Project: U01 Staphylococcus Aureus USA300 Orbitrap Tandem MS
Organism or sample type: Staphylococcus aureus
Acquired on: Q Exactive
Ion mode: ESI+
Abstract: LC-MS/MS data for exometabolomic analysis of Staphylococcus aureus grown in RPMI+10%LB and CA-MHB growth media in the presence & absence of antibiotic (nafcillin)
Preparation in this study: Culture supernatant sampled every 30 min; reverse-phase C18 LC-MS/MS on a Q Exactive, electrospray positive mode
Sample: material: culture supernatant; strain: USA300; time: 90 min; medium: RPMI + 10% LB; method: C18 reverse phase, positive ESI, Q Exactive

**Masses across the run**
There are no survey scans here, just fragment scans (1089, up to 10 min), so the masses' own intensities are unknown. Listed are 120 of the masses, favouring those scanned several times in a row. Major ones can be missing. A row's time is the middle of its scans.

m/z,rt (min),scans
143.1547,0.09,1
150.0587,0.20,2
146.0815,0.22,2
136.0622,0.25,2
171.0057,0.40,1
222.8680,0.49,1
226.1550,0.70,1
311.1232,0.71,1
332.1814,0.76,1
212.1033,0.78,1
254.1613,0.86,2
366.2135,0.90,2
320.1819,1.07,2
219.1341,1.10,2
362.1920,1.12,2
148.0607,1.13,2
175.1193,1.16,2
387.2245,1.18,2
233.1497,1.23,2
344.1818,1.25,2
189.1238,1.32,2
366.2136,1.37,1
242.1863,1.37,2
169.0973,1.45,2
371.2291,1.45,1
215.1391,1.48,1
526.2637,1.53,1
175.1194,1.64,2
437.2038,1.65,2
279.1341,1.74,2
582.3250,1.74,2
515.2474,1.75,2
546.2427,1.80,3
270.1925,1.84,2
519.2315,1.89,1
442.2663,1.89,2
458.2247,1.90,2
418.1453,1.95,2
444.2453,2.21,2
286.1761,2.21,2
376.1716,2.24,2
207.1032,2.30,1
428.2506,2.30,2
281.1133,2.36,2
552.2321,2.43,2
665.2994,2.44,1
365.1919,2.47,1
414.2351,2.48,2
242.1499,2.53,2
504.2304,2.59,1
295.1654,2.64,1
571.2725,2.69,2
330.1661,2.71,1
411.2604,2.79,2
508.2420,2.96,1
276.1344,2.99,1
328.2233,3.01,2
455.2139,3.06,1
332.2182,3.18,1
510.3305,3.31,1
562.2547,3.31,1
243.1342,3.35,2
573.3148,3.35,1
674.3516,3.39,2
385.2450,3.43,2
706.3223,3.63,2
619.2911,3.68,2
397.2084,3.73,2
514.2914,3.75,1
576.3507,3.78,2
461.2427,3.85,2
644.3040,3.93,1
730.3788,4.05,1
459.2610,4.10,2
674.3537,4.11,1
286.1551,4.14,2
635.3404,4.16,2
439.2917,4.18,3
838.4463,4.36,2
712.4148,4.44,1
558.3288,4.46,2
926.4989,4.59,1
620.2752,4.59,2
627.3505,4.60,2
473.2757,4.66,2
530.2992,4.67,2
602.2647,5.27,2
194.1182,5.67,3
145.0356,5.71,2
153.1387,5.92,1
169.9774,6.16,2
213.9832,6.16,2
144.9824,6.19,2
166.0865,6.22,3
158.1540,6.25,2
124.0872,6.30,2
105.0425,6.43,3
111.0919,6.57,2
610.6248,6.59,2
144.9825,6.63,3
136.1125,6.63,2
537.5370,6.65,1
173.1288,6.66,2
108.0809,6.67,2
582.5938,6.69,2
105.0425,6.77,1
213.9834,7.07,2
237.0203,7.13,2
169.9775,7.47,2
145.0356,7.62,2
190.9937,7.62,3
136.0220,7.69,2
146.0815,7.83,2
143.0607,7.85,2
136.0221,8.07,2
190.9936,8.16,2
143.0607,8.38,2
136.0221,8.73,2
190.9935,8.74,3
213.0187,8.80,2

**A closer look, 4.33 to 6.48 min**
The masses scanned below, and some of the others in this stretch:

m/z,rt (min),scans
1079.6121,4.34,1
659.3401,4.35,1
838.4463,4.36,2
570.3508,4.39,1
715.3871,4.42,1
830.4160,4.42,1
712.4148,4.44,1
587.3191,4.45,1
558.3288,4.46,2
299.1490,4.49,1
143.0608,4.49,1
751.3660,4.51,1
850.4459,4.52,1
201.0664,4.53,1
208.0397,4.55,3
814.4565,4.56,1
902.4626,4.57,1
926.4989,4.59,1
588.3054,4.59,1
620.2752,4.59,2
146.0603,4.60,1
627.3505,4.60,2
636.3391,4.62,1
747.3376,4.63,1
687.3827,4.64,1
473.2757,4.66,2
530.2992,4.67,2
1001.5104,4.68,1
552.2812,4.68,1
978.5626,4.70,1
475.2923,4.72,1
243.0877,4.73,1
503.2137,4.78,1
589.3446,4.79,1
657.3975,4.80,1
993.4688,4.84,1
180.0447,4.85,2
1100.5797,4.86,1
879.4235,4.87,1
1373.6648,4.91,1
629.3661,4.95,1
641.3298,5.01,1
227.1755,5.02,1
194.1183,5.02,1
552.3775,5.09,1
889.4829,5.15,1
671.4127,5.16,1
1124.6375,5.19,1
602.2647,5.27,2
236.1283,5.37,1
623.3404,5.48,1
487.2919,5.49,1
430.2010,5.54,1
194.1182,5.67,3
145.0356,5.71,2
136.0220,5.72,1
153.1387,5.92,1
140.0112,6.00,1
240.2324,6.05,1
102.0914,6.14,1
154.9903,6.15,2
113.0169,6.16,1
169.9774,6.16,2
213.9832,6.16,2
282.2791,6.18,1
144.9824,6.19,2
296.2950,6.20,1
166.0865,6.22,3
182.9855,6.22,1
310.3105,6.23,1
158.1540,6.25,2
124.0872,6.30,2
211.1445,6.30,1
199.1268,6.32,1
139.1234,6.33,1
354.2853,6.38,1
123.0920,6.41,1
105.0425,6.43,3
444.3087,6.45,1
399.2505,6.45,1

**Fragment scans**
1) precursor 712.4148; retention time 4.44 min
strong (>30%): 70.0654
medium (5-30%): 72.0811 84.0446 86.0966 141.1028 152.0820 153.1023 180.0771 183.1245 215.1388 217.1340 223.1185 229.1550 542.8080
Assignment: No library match. Formula: undetermined. Small ions: 153.1023 C8H13N2O+, 152.0820 C7H10N3O+, 141.1028 C7H13N2O+, 86.0966 C5H12N+, 84.0446 C4H6NO+, 72.0811 C4H10N+, 70.0654 C4H8N+.

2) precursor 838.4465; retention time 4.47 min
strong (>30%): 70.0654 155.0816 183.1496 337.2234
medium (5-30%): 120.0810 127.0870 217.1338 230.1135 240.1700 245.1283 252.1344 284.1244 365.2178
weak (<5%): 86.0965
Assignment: Tentatively CCC(C)C(NC(=O)C1CCCN1C(=O)CNC(=O)C1CCCN1C(=O)C(Cc1ccccc1)NC(=O)C1CCCN1)C(=O)N1CCCC1C(=O)NC(CC(N)=O)C(=O)O or a related isomer (C41H59N9O10, [M+H]+). (p = 0.51). Class: Peptidomimetics.
Structure candidates for C41H59N9O10 [M+H]+, most likely first: CCC(C)C(NC(=O)C1CCCN1C(=O)CNC(=O)C1CCCN1C(=O)C(Cc1ccccc1)NC(=O)C1CCCN1)C(=O)N1CCCC1C(=O)NC(CC(N)=O)C(=O)O: 0.42 | CC(C)CC(NC(=O)C1CCCN1C(=O)CNC(=O)C1CCCN1C(=O)C(Cc1ccccc1)NC(=O)C1CCCN1)C(=O)N1CCCC1C(=O)NC(CC(N)=O)C(=O)O (in silico): 0.03 | not listed: 0.55
Peaks: m/z 70.0654 C4H8N+ | m/z 86.0965 C5H12N+ | m/z 120.0810 C8H10N+ | m/z 127.0870 C6H11N2O+ | m/z 155.0816 C7H11N2O2+ | m/z 183.1496 C10H19N2O+ | m/z 217.1338 C13H17N2O+ | m/z 230.1135 C9H16N3O4+ | m/z 245.1283 C14H17N2O2+ | m/z 252.1344 C12H18N3O3+ | m/z 284.1244 C12H18N3O5+

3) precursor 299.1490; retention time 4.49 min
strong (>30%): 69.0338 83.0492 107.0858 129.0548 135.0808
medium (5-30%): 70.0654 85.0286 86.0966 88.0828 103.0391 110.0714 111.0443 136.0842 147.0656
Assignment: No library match. Formula: undetermined. Small ions: 147.0656 C6H11O4+, 135.0808 C9H11O+, 129.0548 C6H9O3+, 111.0443 C6H7O2+, 110.0714 C5H8N3+, 107.0858 C8H11+, 103.0391 C4H7O3+, 86.0966 C5H12N+, 85.0286 C4H5O2+, 83.0492 C5H7O+, 70.0654 C4H8N+, 69.0338 C4H5O+.

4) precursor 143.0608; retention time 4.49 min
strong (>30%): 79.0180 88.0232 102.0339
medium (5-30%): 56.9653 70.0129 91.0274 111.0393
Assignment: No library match. Formula: undetermined. Small ions: 102.0339 C7H4N+.

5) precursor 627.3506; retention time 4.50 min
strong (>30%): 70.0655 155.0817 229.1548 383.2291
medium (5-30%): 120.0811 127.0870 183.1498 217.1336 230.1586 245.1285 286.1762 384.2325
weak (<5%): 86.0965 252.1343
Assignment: Likely Isoleucine, L-prolyl-phenylalanyl-prolylglycyl-prolyl-, CCC(C)C(NC(=O)C1CCCN1C(=O)CNC(=O)C1CCCN1C(=O)C(Cc1ccccc1)NC(=O)C1CCCN1)C(=O)O or a close isomer (C32H46N6O7, [M+H]+). (p = 0.74). Class: Polypeptides.
Peaks: m/z 70.0655 C4H8N+ | m/z 86.0965 C5H12N+ | m/z 120.0811 C8H10N+ | m/z 127.0870 C6H11N2O+ | m/z 155.0817 C7H11N2O2+ | m/z 183.1498 C10H19N2O+ | m/z 217.1336 C13H17N2O+ | m/z 229.1548 C11H21N2O3+ | m/z 245.1285 C14H17N2O2+ | m/z 286.1762 C13H24N3O4+ | m/z 383.2291 C18H31N4O5+

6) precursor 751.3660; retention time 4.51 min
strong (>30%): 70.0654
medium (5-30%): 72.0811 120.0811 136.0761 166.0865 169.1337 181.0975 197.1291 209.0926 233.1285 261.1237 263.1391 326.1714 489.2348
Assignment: Tentatively CC(C)C(NC(=O)C1CCCN1C(=O)C(N)Cc1ccc(O)cc1)C(=O)NC(CCC(=O)O)C(=O)N1CCCC1C(=O)NC(Cc1ccccc1)C(=O)O or a related isomer (C38H50N6O10, [M+H]+). (p = 0.63). Class: Carboxylic acids and derivatives.
Peaks: m/z 70.0654 C4H8N+ | m/z 72.0811 C4H10N+ | m/z 120.0811 C8H10N+ | m/z 136.0761 C8H10NO+ | m/z 166.0865 C9H12NO2+ | m/z 169.1337 C9H17N2O+ | m/z 181.0975 C9H13N2O2+ | m/z 197.1291 C10H17N2O2+ | m/z 209.0926 C10H13N2O3+ | m/z 233.1285 C13H17N2O2+ | m/z 261.1237 C14H17N2O3+ | m/z 263.1391 C14H19N2O3+ | m/z 326.1714 C15H24N3O5+ | m/z 489.2348 C24H33N4O7+

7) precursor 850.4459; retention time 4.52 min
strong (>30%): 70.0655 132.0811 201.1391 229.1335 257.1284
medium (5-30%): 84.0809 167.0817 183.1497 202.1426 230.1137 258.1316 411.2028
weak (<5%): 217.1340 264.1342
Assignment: Best ion formula, uncertain: C42H60N9O10+. (p = 0.51).
Peaks: m/z 70.0655 C4H8N+ | m/z 84.0809 C5H10N+ | m/z 132.0811 C9H10N+ | m/z 167.0817 C8H11N2O2+ | m/z 183.1497 C10H19N2O+ | m/z 201.1391 C13H17N2+ | m/z 217.1340 C13H17N2O+ | m/z 229.1335 C14H17N2O+ | m/z 230.1137 C9H16N3O4+ | m/z 257.1284 C15H17N2O2+ | m/z 264.1342 C13H18N3O3+

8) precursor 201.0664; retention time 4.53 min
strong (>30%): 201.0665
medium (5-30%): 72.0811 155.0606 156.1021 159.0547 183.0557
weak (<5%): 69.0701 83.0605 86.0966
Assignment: Best ion formula, uncertain: C11H9N2O2+. (p = 0.58).
Structure candidates for C11H8N2O2 [M+H]+, most likely first: 6-hydroxy-2,9-dihydropyrido[3,4-b]indol-1-one, O=c1[nH]ccc2c1[nH]c1ccc(O)cc12: 0.05 | bisdemethylaaptamine, Oc1cc2ccnc3c2c(c1O)NC=C3: 0.05 | not listed: 0.90
Peaks: m/z 155.0606 C10H7N2+ | m/z 159.0547 C9H7N2O+ | m/z 183.0557 C11H7N2O+ | m/z 201.0665 precursor

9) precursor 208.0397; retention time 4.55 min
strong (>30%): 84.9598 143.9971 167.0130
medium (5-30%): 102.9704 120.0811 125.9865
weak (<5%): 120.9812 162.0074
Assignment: Probably not a sample metabolite as such: calcium adduct ion, CaC7H10N3O2+. (p = 0.60)

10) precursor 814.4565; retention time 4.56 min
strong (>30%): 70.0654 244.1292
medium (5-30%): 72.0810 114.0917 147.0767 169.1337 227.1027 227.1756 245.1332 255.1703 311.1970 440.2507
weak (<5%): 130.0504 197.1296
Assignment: Best ion formula, uncertain: C37H64N7O13+. (p = 0.80).
Peaks: m/z 70.0654 C4H8N+ | m/z 72.0810 C4H10N+ | m/z 114.0917 C6H12NO+ | m/z 130.0504 C5H8NO3+ | m/z 147.0767 C5H11N2O3+ | m/z 169.1337 C9H17N2O+ | m/z 227.1027 C10H15N2O4+ | m/z 227.1756 C12H23N2O2+ | m/z 244.1292 C10H18N3O4+ | m/z 255.1703 C13H23N2O3+ | m/z 311.1970 C16H27N2O4+

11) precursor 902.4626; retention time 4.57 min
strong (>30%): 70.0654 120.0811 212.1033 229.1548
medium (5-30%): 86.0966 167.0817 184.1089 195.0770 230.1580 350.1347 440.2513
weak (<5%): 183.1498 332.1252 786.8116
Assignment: Tentatively CCC(C)C(NC(=O)C1CCCN1C(=O)C(CC(N)=O)NC(=O)C1CCCN1C(=O)C(NC(=O)C(CC(=O)O)NC(=O)C(CO)NC(=O)C(N)Cc1ccccc1)C(C)CC)C(=O)O or a related isomer (C42H63N9O13, [M+H]+). (p = 0.51). Class: Peptidomimetics.
Structure candidates for C42H63N9O13 [M+H]+, most likely first: CCC(C)C(NC(=O)C1CCCN1C(=O)C(CC(N)=O)NC(=O)C1CCCN1C(=O)C(NC(=O)C(CC(=O)O)NC(=O)C(CO)NC(=O)C(N)Cc1ccccc1)C(C)CC)C(=O)O: 0.28 | CCC(C)C(NC(=O)C(CC(=O)O)NC(=O)C(CO)NC(=O)C(N)Cc1ccccc1)C(=O)N1CCCC1C(=O)NC(CC(N)=O)C(=O)N1CCCC1C(=O)NC(CC(C)C)C(=O)O (in silico): 0.03 | not listed: 0.69
Peaks: m/z 70.0654 C4H8N+ | m/z 86.0966 C5H12N+ | m/z 120.0811 C8H10N+ | m/z 167.0817 C8H11N2O2+ | m/z 184.1089 C8H14N3O2+ | m/z 195.0770 C9H11N2O3+ | m/z 212.1033 C9H14N3O3+ | m/z 229.1548 C11H21N2O3+ | m/z 350.1347 C16H20N3O6+

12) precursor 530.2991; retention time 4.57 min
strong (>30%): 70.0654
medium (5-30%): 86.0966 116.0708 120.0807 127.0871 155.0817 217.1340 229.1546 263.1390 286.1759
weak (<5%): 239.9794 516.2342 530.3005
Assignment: Tentatively CCC(C)C(NC(=O)C1CCCN1C(=O)CNC(=O)C1CCCN1C(=O)C(N)Cc1ccccc1)C(=O)O or a related isomer (C27H39N5O6, [M+H]+). (p = 0.52). Class: Polypeptides.
Structure candidates for C27H39N5O6 [M+H]+, most likely first: CCC(C)C(NC(=O)C1CCCN1C(=O)CNC(=O)C1CCCN1C(=O)C(N)Cc1ccccc1)C(=O)O: 0.40 | CC(C)CC(NC(=O)C1CCCN1C(=O)CNC(=O)C1CCCN1C(=O)C(N)Cc1ccccc1)C(=O)O (in silico): 0.04 | not listed: 0.56
Peaks: m/z 70.0654 C4H8N+ | m/z 86.0966 C5H12N+ | m/z 116.0708 C5H10NO2+ | m/z 120.0807 C8H10N+ | m/z 127.0871 C6H11N2O+ | m/z 155.0817 C7H11N2O2+ | m/z 217.1340 C13H17N2O+ | m/z 229.1546 C11H21N2O3+ | m/z 263.1390 C14H19N2O3+ | m/z 286.1759 C13H24N3O4+ | m/z 530.3005 precursor

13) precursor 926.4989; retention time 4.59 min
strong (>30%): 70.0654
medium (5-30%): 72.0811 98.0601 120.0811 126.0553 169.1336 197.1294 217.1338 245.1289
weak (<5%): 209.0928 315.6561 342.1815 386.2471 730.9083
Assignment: Tentatively CCC(C)C(NC(=O)C(Cc1ccccc1)NC(=O)C1CCCN1C(=O)C1CCCN1C(=O)C(N)C(C)C)C(=O)NC(CCC(N)=O)C(=O)N1CCCC1C(=O)NC(CCC(=O)O)C(=O)O or a related isomer (C45H67N9O12, [M+H]+). (p = 0.52).
Structure candidates for C45H67N9O12 [M+H]+, most likely first: CCC(C)C(NC(=O)C(Cc1ccccc1)NC(=O)C1CCCN1C(=O)C1CCCN1C(=O)C(N)C(C)C)C(=O)NC(CCC(N)=O)C(=O)N1CCCC1C(=O)NC(CCC(=O)O)C(=O)O: 0.15 | CC(C)CC(NC(=O)C(Cc1ccccc1)NC(=O)C1CCCN1C(=O)C1CCCN1C(=O)C(N)C(C)C)C(=O)NC(CCC(N)=O)C(=O)N1CCCC1C(=O)NC(CCC(=O)O)C(=O)O (in silico): 0.04 | not listed: 0.81
Peaks: m/z 70.0654 C4H8N+ | m/z 72.0811 C4H10N+ | m/z 98.0601 C5H8NO+ | m/z 120.0811 C8H10N+ | m/z 126.0553 C6H8NO2+ | m/z 169.1336 C9H17N2O+ | m/z 197.1294 C10H17N2O2+ | m/z 209.0928 C10H13N2O3+ | m/z 217.1338 C13H17N2O+ | m/z 245.1289 C14H17N2O2+ | m/z 342.1815 C19H24N3O3+ | m/z 386.2471 C11H32N9O6+

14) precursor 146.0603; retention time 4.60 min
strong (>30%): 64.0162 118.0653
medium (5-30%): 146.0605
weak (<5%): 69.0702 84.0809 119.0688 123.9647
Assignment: The ion is C9H8NO+. This scan alone may not settle the call. Some main peaks are unassigned, so the spectrum may be mixed.

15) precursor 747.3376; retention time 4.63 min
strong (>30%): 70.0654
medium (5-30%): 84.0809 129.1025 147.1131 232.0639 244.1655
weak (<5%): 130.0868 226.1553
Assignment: Best ion formula, uncertain: C35H51N6O10S+. (p = 0.59).
Peaks: m/z 70.0654 C4H8N+ | m/z 84.0809 C5H10N+ | m/z 129.1025 C6H13N2O+ | m/z 147.1131 C6H15N2O2+ | m/z 232.0639 C9H14NO4S+ | m/z 244.1655 C11H22N3O3+

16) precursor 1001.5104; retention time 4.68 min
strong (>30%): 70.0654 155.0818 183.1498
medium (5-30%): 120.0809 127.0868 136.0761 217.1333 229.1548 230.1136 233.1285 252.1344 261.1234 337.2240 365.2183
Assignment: Tentatively CCC(C)C(NC(=O)C1CCCN1C(=O)CNC(=O)C1CCCN1C(=O)C(Cc1ccccc1)NC(=O)C1CCCN1C(=O)C(N)Cc1ccc(O)cc1)C(=O)N1CCCC1C(=O)NC(CC(N)=O)C(=O)O or a related isomer (C50H68N10O12, [M+H]+). (p = 0.51).
Structure candidates for C50H68N10O12 [M+H]+, most likely first: CCC(C)C(NC(=O)C1CCCN1C(=O)CNC(=O)C1CCCN1C(=O)C(Cc1ccccc1)NC(=O)C1CCCN1C(=O)C(N)Cc1ccc(O)cc1)C(=O)N1CCCC1C(=O)NC(CC(N)=O)C(=O)O: 0.41 | not listed: 0.59
Peaks: m/z 70.0654 C4H8N+ | m/z 120.0809 C8H10N+ | m/z 127.0868 C6H11N2O+ | m/z 136.0761 C8H10NO+ | m/z 155.0818 C7H11N2O2+ | m/z 183.1498 C10H19N2O+ | m/z 217.1333 C13H17N2O+ | m/z 229.1548 C11H21N2O3+ | m/z 230.1136 C9H16N3O4+ | m/z 233.1285 C13H17N2O2+ | m/z 252.1344 C12H18N3O3+ | m/z 261.1234 C14H17N2O3+ | m/z 337.2240 C17H29N4O3+

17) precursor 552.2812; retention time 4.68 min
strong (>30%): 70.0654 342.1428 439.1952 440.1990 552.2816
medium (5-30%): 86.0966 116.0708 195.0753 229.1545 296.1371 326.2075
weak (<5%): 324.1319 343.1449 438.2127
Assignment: Comes out with scan 12, and the two masses fit one molecule, C27H39N5O6, as [M+H]+ there and [M+Na]+ here. From this scan alone: Tentatively CCC(C)C(NC(=O)C1CCCN1C(=O)C(Cc1ccccc1)NC(=O)C1CCCN1C(=O)CN)C(=O)O or a related isomer (C27H39N5O6, [M+Na]+). (p = 0.50).
Structure candidates for C27H39N5O6 [M+Na]+, most likely first: CC(C)CC(NC(=O)C1CCCN1C(=O)C(Cc1ccccc1)NC(=O)C1CCCN1C(=O)CN)C(=O)O: 0.06 | CCC(C)C(NC(=O)C1CCCN1C(=O)C(Cc1ccccc1)NC(=O)C1CCCN1C(=O)CN)C(=O)O: 0.06 | CCC(C)C(NC(=O)C1CCCN1C(=O)C(Cc1ccccc1)NC(=O)CNC(=O)C1CCCN1)C(=O)O (in silico): 0.05 | not listed: 0.83
Peaks: m/z 70.0654 C4H8N+ | m/z 86.0966 C5H12N+ | m/z 116.0708 C5H10NO2+ | m/z 229.1545 C11H21N2O3+ | m/z 296.1371 C15H19N3NaO2+ | m/z 324.1319 C16H19N3NaO3+ | m/z 326.2075 C16H28N3O4+ | m/z 342.1428 C16H21N3NaO4+ | m/z 438.2127 C21H29N5NaO4+ | m/z 439.1952 C21H28N4NaO5+ | m/z 552.2816 precursor

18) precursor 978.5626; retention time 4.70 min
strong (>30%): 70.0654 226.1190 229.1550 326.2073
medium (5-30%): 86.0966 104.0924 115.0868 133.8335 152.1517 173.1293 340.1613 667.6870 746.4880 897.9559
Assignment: Best ion formula, uncertain: C45H76N11O13+. (p = 0.59).
Peaks: m/z 70.0654 C4H8N+ | m/z 86.0966 C5H12N+ | m/z 115.0868 C5H11N2O+ | m/z 173.1293 C8H17N2O2+ | m/z 226.1190 C10H16N3O3+ | m/z 229.1550 C11H21N2O3+ | m/z 326.2073 C16H28N3O4+

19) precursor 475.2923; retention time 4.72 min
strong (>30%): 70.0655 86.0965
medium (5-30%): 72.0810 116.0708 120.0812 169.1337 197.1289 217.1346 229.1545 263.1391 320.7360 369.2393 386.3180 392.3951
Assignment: Ion C25H39N4O5+, likely [M+H]+ of C25H38N4O5; structure open. (p = 0.88). Class: Polypeptides. This scan alone may not settle the call.
Structure candidates for C25H38N4O5 [M+H]+, most likely first: CC(C)CC(NC(=O)C1CCCN1C(=O)C(N)C(C)C)C(=O)NC(Cc1ccccc1)C(=O)O (in silico): 0.07 | CCC(C)C(NC(=O)C1CCCN1C(=O)C(N)C(C)C)C(=O)NC(Cc1ccccc1)C(=O)O (in silico): 0.03 | not listed: 0.90
Peaks: m/z 70.0655 C4H8N+ | m/z 72.0810 C4H10N+ | m/z 86.0965 C5H12N+ | m/z 116.0708 C5H10NO2+ | m/z 120.0812 C8H10N+ | m/z 169.1337 C9H17N2O+ | m/z 197.1289 C10H17N2O2+ | m/z 217.1346 C13H17N2O+ | m/z 229.1545 C11H21N2O3+ | m/z 263.1391 C14H19N2O3+ | m/z 369.2393 C19H33N2O5+

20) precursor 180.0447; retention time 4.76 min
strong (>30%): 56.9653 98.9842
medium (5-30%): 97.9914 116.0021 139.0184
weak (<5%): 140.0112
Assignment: Probably not a sample metabolite as such: calcium adduct ion, CaC6H10N3O+. (p = 0.73)

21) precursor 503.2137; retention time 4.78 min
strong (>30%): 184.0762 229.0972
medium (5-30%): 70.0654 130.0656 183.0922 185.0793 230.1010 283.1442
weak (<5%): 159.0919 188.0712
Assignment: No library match. Ranked ion formulas (unconfirmed): C24H31N4O8+ 0.21. Small ions: 130.0656 C9H8N+, 70.0654 C4H8N+.

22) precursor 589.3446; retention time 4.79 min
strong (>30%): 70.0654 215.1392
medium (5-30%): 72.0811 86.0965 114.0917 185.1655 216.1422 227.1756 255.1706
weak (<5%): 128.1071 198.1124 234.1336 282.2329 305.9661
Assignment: Ion C27H49N4O10+, likely [M+H]+ of C27H48N4O10; structure open. (p = 0.71). Class: Carboxylic acids and derivatives.
Peaks: m/z 70.0654 C4H8N+ | m/z 72.0811 C4H10N+ | m/z 86.0965 C5H12N+ | m/z 114.0917 C6H12NO+ | m/z 128.1071 C7H14NO+ | m/z 185.1655 C10H21N2O+ | m/z 215.1392 C10H19N2O3+ | m/z 227.1756 C12H23N2O2+ | m/z 234.1336 C10H20NO5+ | m/z 255.1706 C13H23N2O3+

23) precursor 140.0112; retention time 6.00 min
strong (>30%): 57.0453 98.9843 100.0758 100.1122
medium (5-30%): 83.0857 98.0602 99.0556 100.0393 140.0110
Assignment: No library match. Formula: undetermined.

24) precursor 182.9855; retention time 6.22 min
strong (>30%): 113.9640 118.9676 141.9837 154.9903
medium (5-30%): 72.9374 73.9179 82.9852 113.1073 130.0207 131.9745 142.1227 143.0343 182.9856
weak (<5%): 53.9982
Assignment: Likely inorganic or metal-containing ion. (p = 0.80)

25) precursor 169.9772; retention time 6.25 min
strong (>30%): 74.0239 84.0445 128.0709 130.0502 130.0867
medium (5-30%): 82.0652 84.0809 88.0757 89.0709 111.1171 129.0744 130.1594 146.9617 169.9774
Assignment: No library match. Formula: undetermined. Small ions: 74.0239 C2H4NO2+.

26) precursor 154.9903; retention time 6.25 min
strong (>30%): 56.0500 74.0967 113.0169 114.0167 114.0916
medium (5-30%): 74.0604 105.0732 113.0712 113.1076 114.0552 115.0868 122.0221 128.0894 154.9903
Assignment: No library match. Formula: undetermined.

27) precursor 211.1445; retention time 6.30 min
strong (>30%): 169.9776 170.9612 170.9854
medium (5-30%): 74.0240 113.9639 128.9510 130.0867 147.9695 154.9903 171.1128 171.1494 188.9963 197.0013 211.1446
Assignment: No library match. Formula: undetermined. Small ions: 171.1494 C9H19N2O+, 171.1128 C8H15N2O2+, 130.0867 C6H12NO2+, 74.0240 C2H4NO2+.

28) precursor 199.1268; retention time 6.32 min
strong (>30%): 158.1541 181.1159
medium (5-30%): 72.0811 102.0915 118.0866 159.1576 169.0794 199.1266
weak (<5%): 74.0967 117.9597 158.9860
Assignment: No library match. Formula: undetermined. Neutral losses: H2O to 181.1159. Small ions: 72.0811 C4H10N+.

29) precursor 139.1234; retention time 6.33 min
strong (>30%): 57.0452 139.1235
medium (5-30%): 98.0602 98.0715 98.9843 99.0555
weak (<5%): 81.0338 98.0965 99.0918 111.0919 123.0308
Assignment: Best ion formula, uncertain: C8H15N2+. (p = 0.57).
Peaks: m/z 57.0452 C2H5N2+ | m/z 98.0965 C6H12N+ | m/z 99.0918 C5H11N2+ | m/z 111.0919 C6H11N2+ | m/z 139.1235 precursor

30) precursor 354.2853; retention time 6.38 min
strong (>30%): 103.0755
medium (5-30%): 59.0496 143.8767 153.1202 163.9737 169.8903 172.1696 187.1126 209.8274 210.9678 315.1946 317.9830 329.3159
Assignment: Best ion formula, uncertain: C17H40NO6+. (p = 0.67).
Peaks: m/z 59.0496 C3H7O+ | m/z 103.0755 C5H11O2+ | m/z 172.1696 C10H22NO+

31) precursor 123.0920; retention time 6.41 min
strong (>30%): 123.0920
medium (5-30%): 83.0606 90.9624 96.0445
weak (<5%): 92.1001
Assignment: Ion C7H11N2+, likely [M+H]+ of C7H10N2; structure open. This scan alone may not settle the call. (p = 0.87).
Peaks: m/z 83.0606 C4H7N2+ | m/z 123.0920 precursor

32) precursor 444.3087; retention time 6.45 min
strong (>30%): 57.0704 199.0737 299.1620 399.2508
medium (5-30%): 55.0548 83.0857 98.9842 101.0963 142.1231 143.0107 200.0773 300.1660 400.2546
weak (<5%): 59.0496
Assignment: Ion C20H47NO7P+, likely [M+NH4]+ of C20H43O7P; structure open. (p = 0.88). Class: Organic phosphoric acids and derivatives.
Peaks: m/z 55.0548 C4H7+ | m/z 57.0704 C4H9+ | m/z 59.0496 C3H7O+ | m/z 83.0857 C6H11+ | m/z 98.9842 H4O4P+ | m/z 101.0963 C6H13O+ | m/z 143.0107 C2H8O5P+ | m/z 199.0737 C6H16O5P+ | m/z 299.1620 C12H28O6P+ | m/z 399.2508 C18H40O7P+

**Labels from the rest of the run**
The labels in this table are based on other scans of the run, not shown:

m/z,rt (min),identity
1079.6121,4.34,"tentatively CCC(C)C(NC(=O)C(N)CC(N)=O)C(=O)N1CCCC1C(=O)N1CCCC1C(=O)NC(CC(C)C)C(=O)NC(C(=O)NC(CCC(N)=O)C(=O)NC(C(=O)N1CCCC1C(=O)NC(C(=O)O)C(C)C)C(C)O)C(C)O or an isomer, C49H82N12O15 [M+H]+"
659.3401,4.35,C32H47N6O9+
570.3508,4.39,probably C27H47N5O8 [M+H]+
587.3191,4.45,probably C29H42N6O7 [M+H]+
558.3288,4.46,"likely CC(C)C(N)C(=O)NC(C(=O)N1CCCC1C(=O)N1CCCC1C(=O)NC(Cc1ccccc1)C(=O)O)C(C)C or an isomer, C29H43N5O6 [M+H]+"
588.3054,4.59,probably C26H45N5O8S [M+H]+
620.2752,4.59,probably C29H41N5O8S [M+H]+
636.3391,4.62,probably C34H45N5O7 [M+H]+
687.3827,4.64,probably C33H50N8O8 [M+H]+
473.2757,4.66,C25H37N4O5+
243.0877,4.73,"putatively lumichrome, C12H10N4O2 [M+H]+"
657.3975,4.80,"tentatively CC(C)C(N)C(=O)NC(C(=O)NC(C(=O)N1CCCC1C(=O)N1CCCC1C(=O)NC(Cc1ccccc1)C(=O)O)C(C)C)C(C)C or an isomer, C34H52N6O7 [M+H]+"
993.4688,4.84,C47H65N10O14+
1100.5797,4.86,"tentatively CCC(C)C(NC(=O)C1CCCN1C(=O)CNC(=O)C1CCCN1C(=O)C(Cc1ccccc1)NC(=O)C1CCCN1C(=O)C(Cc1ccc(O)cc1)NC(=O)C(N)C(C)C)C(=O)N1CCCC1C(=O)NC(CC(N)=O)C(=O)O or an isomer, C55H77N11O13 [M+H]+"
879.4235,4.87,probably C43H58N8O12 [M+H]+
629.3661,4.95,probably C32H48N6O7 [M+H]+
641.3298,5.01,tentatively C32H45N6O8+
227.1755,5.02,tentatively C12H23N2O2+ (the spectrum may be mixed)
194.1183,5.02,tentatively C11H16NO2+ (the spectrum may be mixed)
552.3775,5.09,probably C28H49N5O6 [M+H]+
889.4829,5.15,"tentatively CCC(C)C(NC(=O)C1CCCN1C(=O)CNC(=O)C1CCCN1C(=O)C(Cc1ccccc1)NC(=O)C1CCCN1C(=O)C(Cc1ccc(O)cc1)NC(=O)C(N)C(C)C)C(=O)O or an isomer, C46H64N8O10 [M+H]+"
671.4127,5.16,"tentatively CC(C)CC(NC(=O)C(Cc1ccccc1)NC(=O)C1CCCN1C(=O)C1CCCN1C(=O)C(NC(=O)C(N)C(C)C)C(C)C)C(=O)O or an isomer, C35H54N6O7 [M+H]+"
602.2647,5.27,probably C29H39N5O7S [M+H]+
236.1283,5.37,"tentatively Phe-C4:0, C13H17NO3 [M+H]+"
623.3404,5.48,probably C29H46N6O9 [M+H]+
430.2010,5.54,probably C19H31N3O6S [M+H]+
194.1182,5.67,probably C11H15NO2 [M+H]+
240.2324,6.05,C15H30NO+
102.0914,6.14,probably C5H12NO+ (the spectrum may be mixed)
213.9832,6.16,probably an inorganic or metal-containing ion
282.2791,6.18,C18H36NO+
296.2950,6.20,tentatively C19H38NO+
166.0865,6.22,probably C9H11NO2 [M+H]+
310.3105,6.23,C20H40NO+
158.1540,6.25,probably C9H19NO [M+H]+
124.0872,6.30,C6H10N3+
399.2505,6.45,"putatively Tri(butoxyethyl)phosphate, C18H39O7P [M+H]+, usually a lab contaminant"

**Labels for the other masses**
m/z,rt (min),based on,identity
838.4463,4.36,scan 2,"tentatively CCC(C)C(NC(=O)C1CCCN1C(=O)CNC(=O)C1CCCN1C(=O)C(Cc1ccccc1)NC(=O)C1CCCN1)C(=O)N1CCCC1C(=O)NC(CC(N)=O)C(=O)O or an isomer, C41H59N9O10 [M+H]+"
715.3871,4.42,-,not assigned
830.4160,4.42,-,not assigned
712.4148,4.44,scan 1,not assigned
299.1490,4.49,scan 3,not assigned
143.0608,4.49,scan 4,not assigned
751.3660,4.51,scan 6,"tentatively CC(C)C(NC(=O)C1CCCN1C(=O)C(N)Cc1ccc(O)cc1)C(=O)NC(CCC(=O)O)C(=O)N1CCCC1C(=O)NC(Cc1ccccc1)C(=O)O or an isomer, C38H50N6O10 [M+H]+"
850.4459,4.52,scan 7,tentatively C42H60N9O10+
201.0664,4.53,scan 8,tentatively C11H9N2O2+
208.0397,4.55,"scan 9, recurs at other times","probably a calcium adduct ion (perhaps background, or a peak's tail)"
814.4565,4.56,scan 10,tentatively C37H64N7O13+
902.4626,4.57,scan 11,"tentatively CCC(C)C(NC(=O)C1CCCN1C(=O)C(CC(N)=O)NC(=O)C1CCCN1C(=O)C(NC(=O)C(CC(=O)O)NC(=O)C(CO)NC(=O)C(N)Cc1ccccc1)C(C)CC)C(=O)O or an isomer, C42H63N9O13 [M+H]+"
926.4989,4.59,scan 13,"tentatively CCC(C)C(NC(=O)C(Cc1ccccc1)NC(=O)C1CCCN1C(=O)C1CCCN1C(=O)C(N)C(C)C)C(=O)NC(CCC(N)=O)C(=O)N1CCCC1C(=O)NC(CCC(=O)O)C(=O)O or an isomer, C45H67N9O12 [M+H]+"
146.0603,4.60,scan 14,probably C9H8NO+ (the spectrum may be mixed)
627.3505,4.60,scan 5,"likely Isoleucine, L-prolyl-phenylalanyl-prolylglycyl-prolyl- or an isomer, C32H46N6O7 [M+H]+"
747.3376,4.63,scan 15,tentatively C35H51N6O10S+
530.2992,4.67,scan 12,"tentatively CCC(C)C(NC(=O)C1CCCN1C(=O)CNC(=O)C1CCCN1C(=O)C(N)Cc1ccccc1)C(=O)O or an isomer, C27H39N5O6 [M+H]+"
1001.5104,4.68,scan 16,"tentatively CCC(C)C(NC(=O)C1CCCN1C(=O)CNC(=O)C1CCCN1C(=O)C(Cc1ccccc1)NC(=O)C1CCCN1C(=O)C(N)Cc1ccc(O)cc1)C(=O)N1CCCC1C(=O)NC(CC(N)=O)C(=O)O or an isomer, C50H68N10O12 [M+H]+"
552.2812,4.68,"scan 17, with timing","tentatively CCC(C)C(NC(=O)C1CCCN1C(=O)C(Cc1ccccc1)NC(=O)C1CCCN1C(=O)CN)C(=O)O or an isomer, C27H39N5O6 [M+Na]+, though it may just be [M+Na]+ of the molecule that gives 530.2992 (C27H39N5O6)"
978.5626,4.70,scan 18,tentatively C45H76N11O13+
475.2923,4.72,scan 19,probably C25H38N4O5 [M+H]+
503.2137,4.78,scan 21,not assigned
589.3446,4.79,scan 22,probably C27H48N4O10 [M+H]+
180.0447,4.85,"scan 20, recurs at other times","probably a calcium adduct ion (perhaps background, or a peak's tail)"
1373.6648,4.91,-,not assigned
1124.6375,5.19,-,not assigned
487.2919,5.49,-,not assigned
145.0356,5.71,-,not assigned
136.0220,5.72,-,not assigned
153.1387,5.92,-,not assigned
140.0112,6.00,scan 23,not assigned
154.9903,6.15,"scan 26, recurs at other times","not assigned (perhaps background, or a peak's tail)"
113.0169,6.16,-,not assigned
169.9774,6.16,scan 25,not assigned
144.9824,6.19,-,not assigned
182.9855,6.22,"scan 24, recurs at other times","probably an inorganic or metal-containing ion (perhaps background, or a peak's tail)"
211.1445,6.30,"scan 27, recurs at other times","not assigned (perhaps background, or a peak's tail)"
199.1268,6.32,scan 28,not assigned
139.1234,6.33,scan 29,tentatively C8H15N2+
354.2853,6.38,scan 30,tentatively C17H40NO6+
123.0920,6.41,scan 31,probably C7H10N2 [M+H]+
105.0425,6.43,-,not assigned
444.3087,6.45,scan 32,probably C20H43O7P [M+NH4]+